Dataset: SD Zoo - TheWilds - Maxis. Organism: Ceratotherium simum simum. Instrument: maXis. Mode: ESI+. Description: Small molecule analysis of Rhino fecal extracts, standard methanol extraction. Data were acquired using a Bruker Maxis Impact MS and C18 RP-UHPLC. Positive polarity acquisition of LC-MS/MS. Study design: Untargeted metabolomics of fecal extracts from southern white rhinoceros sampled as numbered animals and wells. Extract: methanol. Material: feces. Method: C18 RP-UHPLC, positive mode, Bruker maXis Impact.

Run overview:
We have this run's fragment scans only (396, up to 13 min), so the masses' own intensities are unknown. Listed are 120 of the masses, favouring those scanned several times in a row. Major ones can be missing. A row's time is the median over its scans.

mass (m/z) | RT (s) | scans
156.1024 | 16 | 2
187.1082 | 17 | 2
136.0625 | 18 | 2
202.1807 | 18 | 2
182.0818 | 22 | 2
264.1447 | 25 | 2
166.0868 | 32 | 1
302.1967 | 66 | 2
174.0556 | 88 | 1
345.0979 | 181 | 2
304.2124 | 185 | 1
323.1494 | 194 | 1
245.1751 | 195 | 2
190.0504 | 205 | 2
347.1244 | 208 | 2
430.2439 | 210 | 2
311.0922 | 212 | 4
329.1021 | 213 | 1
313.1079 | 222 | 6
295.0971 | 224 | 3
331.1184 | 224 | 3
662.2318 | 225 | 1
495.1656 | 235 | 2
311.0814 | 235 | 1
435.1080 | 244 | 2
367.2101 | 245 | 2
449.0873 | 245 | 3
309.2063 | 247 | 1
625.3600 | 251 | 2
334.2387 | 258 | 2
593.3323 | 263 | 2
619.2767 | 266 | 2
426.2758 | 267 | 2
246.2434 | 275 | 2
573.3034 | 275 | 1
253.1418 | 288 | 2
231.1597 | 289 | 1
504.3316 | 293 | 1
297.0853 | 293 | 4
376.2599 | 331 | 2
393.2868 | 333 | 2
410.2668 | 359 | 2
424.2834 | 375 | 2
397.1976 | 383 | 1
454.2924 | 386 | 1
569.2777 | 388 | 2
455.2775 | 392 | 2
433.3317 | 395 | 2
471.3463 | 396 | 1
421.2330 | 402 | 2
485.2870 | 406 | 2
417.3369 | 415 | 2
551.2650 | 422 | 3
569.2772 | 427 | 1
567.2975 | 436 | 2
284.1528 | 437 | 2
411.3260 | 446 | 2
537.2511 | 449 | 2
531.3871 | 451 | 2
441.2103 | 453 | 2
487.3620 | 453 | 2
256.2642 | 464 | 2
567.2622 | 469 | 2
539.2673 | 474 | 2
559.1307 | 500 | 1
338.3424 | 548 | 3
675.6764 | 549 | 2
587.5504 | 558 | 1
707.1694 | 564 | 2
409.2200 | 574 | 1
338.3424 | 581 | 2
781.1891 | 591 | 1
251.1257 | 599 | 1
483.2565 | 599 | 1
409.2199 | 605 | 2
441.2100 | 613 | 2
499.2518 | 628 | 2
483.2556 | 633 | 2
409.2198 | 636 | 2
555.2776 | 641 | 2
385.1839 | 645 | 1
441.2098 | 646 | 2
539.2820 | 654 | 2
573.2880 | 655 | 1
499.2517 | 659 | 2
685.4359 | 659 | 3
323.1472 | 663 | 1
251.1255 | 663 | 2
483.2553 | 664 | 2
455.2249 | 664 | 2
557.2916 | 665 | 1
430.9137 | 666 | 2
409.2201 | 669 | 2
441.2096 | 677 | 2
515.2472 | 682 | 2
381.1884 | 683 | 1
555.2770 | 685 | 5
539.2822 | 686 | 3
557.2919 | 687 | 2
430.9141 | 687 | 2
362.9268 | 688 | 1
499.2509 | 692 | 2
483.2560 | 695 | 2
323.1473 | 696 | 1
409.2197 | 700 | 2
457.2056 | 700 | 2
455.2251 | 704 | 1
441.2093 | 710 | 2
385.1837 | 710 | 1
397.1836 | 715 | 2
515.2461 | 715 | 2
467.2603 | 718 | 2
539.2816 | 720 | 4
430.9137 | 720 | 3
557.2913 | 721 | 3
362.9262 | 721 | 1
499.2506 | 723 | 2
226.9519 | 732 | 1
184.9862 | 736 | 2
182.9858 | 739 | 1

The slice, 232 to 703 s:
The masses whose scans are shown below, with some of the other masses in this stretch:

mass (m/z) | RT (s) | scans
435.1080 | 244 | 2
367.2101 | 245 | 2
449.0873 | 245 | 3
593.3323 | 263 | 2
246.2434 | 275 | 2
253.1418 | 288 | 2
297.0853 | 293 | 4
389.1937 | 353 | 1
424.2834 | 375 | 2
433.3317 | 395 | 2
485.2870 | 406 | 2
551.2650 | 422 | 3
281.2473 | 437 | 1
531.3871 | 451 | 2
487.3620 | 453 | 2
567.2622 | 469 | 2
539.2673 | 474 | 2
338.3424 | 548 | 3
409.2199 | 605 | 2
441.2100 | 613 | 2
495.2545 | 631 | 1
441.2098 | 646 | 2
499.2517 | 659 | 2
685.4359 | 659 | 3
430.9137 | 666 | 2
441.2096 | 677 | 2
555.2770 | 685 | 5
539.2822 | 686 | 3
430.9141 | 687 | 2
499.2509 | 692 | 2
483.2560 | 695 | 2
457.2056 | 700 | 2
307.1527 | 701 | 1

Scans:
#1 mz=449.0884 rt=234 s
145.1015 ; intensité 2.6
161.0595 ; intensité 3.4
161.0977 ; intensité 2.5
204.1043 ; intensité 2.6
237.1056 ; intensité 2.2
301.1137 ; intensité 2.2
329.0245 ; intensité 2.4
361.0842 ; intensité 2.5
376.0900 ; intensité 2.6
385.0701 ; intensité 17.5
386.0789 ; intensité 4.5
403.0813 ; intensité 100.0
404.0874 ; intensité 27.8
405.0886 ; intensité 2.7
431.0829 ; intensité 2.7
Ion C24H17O9+, likely [M+H]+ of C24H16O9; structure open. Confidence 0.97.
Possible structures for C24H16O9 [M+H]+ (probability):
- CC(C(=O)O)c1c(O)cc2c(c1C(=O)O)C1(OC(=O)c3ccccc31)c1ccc(O)cc1O2 4%
- 11-O-Demethyl-6-deoxypradinone I, Cc1cc2c(c(O)c1C(=O)O)-c1c(cc3c(c1O)C(=O)c1cc(O)cc(O)c1C3=O)CC2O 4%
- CC(C(=O)O)c1ccc2c(c1C(=O)O)C(=O)OC21c2ccc(O)cc2Oc2cc(O)ccc21 4%
- not listed 88%
Peak assignments:
- 385.0701 C23H13O6+ (CH2O2 + H2O lost)
- 403.0813 C23H15O7+ (CH2O2 lost)

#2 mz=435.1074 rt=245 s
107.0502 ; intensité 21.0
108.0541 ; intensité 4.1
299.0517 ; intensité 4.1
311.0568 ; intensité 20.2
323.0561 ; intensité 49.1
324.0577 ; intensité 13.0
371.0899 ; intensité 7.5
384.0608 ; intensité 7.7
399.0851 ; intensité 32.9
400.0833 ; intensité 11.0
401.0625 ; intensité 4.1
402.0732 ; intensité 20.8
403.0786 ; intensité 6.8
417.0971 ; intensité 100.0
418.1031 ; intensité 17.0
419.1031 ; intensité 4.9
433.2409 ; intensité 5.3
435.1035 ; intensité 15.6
Ion C24H19O8+, likely [M+H]+ of C24H18O8; structure open. Confidence 0.92.
Peak assignments:
- 107.0502 C7H7O+
- 311.0568 C17H11O6+
- 323.0561 C18H11O6+
- 371.0899 C23H15O5+ (CH2O2 + H2O lost)
- 399.0851 C24H15O6+ (2 H2O lost)
- 417.0971 C24H17O7+ (H2O lost)

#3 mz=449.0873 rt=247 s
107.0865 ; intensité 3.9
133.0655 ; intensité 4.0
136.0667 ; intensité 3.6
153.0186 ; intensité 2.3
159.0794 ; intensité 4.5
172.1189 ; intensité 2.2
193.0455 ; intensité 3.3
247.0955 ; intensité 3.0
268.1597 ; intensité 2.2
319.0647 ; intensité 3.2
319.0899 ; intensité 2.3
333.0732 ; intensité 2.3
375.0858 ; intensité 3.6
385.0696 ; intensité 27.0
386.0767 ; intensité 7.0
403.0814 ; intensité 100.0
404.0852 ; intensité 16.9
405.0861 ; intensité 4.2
Ion C24H17O9+, likely [M+H]+ of C24H16O9; structure open. Confidence 0.96.
Possible structures for C24H16O9 [M+H]+ (probability):
- CC(C(=O)O)c1c(O)cc2c(c1C(=O)O)C1(OC(=O)c3ccccc31)c1ccc(O)cc1O2 4%
- 11-O-Demethyl-6-deoxypradinone I, Cc1cc2c(c(O)c1C(=O)O)-c1c(cc3c(c1O)C(=O)c1cc(O)cc(O)c1C3=O)CC2O 4%
- CC(C(=O)O)c1ccc2c(c1C(=O)O)C(=O)OC21c2ccc(O)cc2Oc2cc(O)ccc21 4%
- not listed 88%
Peak assignments:
- 133.0655 C9H9O+
- 385.0696 C23H13O6+ (CH2O2 + H2O lost)
- 403.0814 C23H15O7+ (CH2O2 lost)

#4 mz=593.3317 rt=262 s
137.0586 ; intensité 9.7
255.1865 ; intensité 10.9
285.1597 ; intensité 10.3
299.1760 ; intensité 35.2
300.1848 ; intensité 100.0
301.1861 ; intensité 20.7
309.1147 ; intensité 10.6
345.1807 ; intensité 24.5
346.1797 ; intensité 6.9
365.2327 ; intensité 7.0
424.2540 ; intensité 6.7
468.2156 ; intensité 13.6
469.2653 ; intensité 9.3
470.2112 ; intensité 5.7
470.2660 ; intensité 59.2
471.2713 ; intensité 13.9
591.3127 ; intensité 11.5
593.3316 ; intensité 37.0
Ion C33H45N4O6+, likely [M+H]+ of C33H44N4O6; structure open. Confidence 0.92. Likely class: Tetrapyrroles and derivatives.
Possible structures for C33H44N4O6 [M+H]+ (probability):
- Urobilinogen, CCC1=C(C)C(Cc2[nH]c(Cc3[nH]c(CC4NC(=O)C(C)=C4CC)c(C)c3CCC(=O)O)c(CCC(=O)O)c2C)NC1=O 49%
- CCC=C(C)C(Cc1[nH]c(C=C2N=C(CC3NC(=O)C(C)=C3CC)C(C)=C2CCC(=O)O)c(CCC(=O)O)c1C)NC=O 4%
- not listed 47%
Peak assignments:
- 255.1865 C17H23N2+
- 469.2653 C28H37O6+
- 470.2660 C26H36N3O5+
- 593.3316 precursor

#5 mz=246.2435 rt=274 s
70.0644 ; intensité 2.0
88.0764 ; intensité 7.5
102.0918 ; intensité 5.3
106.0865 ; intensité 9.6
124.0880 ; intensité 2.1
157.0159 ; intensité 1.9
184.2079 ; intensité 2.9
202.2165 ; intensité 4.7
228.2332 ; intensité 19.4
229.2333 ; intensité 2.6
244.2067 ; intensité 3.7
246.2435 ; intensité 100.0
Ion formula C14H32NO2+; adduct and structure open. Confidence 1.00.
Peak assignments:
- 184.2079 C12H26N+ (C2H6O2 lost)
- 202.2165 C12H28NO+ (C2H4O lost)
- 228.2332 C14H30NO+ (H2O lost)
- 246.2435 precursor

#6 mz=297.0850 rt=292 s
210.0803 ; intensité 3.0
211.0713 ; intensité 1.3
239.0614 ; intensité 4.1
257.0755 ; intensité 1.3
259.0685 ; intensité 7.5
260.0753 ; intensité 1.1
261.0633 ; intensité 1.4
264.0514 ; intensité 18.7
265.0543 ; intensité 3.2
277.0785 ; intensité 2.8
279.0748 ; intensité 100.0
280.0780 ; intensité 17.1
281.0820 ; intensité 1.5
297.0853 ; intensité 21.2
C14H11F3N2O2, seen as [M+H]+. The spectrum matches Flunixin, Cc1c(Nc2ncccc2C(=O)O)cccc1C(F)(F)F (MSI level 2).
Peak assignments:
- 239.0614 C11H9F2N2O2+ (C3H3F lost)
- 277.0785 C14H11F2N2O2+ (HF lost)
- 279.0748 C14H10F3N2O+ (H2O lost)
- 297.0853 precursor

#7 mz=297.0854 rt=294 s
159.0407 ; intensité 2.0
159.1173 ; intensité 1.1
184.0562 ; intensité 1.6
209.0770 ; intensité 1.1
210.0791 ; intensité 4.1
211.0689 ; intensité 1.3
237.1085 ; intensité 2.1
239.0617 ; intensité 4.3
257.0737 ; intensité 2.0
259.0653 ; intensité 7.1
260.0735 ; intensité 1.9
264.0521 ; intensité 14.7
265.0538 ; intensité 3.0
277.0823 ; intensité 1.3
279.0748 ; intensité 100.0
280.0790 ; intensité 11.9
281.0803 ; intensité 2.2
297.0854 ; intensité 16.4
[M+H]+ of Flunixin (C14H11F3N2O2); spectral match. Cc1c(Nc2ncccc2C(=O)O)cccc1C(F)(F)F. Class: Benzene and substituted derivatives.
Peak assignments:
- 159.0407 C8H6F3+
- 239.0617 C11H9F2N2O2+ (C3H3F lost)
- 277.0823 C14H11F2N2O2+ (HF lost)
- 279.0748 C14H10F3N2O+ (H2O lost)
- 297.0854 precursor

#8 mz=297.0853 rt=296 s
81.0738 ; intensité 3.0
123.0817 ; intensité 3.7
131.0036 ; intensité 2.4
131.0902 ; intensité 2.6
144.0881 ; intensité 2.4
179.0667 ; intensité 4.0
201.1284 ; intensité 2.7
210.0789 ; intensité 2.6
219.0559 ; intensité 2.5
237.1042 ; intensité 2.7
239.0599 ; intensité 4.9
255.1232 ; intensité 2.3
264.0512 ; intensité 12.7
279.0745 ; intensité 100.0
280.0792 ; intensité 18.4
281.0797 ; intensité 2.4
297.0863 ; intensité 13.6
Best structure, with high confidence: Flunixin, Cc1c(Nc2ncccc2C(=O)O)cccc1C(F)(F)F (C14H11F3N2O2, [M+H]+). Confidence 0.97. Likely class: Benzene and substituted derivatives.
Possible structures for C14H11F3N2O2 [M+H]+ (probability):
- Flunixin, Cc1c(Nc2ncccc2C(=O)O)cccc1C(F)(F)F 97%
- not listed 3%
Peak assignments:
- 279.0745 C14H10F3N2O+ (H2O lost)
- 297.0863 precursor

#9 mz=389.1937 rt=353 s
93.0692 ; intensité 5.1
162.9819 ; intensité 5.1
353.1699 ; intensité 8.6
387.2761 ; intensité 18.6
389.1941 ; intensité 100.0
Best ion formula, uncertain: C20H30NaO6+. A better scan would help confirm this.

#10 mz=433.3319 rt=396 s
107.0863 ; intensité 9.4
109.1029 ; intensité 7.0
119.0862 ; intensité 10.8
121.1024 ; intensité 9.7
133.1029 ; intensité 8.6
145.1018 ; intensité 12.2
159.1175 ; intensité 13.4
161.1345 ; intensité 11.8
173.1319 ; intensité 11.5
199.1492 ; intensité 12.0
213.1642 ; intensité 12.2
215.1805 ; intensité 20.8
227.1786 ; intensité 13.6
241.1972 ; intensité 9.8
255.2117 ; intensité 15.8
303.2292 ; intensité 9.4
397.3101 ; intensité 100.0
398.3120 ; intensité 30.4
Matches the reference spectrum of trihydroxycholestanoic acid. Formula C27H46O5, ion [M+H-H2O]+, structure CC(CCCC(C)C1CCC2C3C(O)CC4CC(O)CCC4(C)C3CC(O)C12C)C(=O)O.
Peak assignments:
- 107.0863 C8H11+
- 109.1029 C8H13+
- 119.0862 C9H11+
- 121.1024 C9H13+
- 133.1029 C10H13+
- 145.1018 C11H13+
- 159.1175 C12H15+
- 161.1345 C12H17+
- 173.1319 C13H17+
- 199.1492 C15H19+
- 213.1642 C16H21+
- 215.1805 C16H23+
- 227.1786 C17H23+
- 241.1972 C18H25+
- 255.2117 C19H27+
- 397.3101 C27H41O2+ (2 H2O lost)

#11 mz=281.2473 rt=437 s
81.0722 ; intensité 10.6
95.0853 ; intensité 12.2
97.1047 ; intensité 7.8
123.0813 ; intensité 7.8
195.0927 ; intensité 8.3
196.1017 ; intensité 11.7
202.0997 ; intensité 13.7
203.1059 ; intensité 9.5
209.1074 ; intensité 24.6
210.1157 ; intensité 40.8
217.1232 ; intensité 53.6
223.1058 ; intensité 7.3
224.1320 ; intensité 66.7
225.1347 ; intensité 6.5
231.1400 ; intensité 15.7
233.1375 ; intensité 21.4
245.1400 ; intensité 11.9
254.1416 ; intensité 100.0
Fragments with one fitting formula: 81.0722 C6H9+.

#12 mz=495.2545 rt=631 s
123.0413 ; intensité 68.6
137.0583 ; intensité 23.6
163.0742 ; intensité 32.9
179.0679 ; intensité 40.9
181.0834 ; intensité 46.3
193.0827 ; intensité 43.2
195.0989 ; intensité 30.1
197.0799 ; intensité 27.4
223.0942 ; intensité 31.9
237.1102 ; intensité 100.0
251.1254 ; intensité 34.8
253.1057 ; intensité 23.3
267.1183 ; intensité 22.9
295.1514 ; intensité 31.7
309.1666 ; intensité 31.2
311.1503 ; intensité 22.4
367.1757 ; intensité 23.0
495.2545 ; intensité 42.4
Formula candidates: C24H40NaO9+ 0.11.

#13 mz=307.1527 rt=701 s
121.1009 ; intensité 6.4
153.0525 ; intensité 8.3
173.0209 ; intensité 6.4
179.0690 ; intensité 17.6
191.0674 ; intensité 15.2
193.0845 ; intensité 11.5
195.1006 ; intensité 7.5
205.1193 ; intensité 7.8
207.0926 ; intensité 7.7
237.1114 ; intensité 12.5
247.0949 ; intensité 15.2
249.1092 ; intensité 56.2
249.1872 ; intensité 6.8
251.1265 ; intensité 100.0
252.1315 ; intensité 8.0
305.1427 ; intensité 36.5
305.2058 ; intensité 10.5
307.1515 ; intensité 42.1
Best ion formula, uncertain: C15H24NaO5+. A better scan would help confirm this. Confidence 0.69.
Peak assignments:
- 153.0525 C6H10NaO3+
- 179.0690 C8H12NaO3+
- 191.0674 C9H12NaO3+
- 193.0845 C9H14NaO3+
- 205.1193 C11H18NaO2+
- 247.0949 C12H16NaO4+ (C3H8O lost)
- 249.1092 C12H18NaO4+ (C3H6O lost)
- 307.1515 precursor

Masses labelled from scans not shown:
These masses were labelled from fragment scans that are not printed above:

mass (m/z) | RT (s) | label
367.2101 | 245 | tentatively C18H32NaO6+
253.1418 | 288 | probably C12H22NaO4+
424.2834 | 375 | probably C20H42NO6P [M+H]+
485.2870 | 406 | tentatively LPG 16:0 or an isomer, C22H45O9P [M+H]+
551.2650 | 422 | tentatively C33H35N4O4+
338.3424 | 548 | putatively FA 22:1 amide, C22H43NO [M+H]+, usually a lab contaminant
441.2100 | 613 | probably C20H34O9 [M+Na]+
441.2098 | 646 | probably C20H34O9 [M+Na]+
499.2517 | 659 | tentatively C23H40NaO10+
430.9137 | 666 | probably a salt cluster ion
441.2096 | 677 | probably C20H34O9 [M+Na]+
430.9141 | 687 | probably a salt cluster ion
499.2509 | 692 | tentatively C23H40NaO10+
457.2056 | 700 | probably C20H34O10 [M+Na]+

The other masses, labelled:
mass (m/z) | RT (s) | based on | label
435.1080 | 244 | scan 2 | probably C24H18O8 [M+H]+
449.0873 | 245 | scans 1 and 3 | probably C24H16O9 [M+H]+
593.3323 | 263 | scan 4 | probably C33H44N4O6 [M+H]+
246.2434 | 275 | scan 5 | C14H32NO2+
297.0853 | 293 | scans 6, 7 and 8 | putatively Flunixin, C14H11F3N2O2 [M+H]+
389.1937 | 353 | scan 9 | tentatively C20H30NaO6+
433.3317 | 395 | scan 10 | putatively trihydroxycholestanoic acid, C27H46O5 [M+H-H2O]+
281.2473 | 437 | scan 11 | unknown
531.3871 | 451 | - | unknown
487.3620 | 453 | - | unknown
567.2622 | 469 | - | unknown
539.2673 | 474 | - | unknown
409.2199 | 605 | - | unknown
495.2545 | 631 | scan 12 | unknown
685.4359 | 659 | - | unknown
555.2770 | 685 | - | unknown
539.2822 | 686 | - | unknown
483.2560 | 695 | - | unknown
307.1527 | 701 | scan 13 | tentatively C15H24NaO5+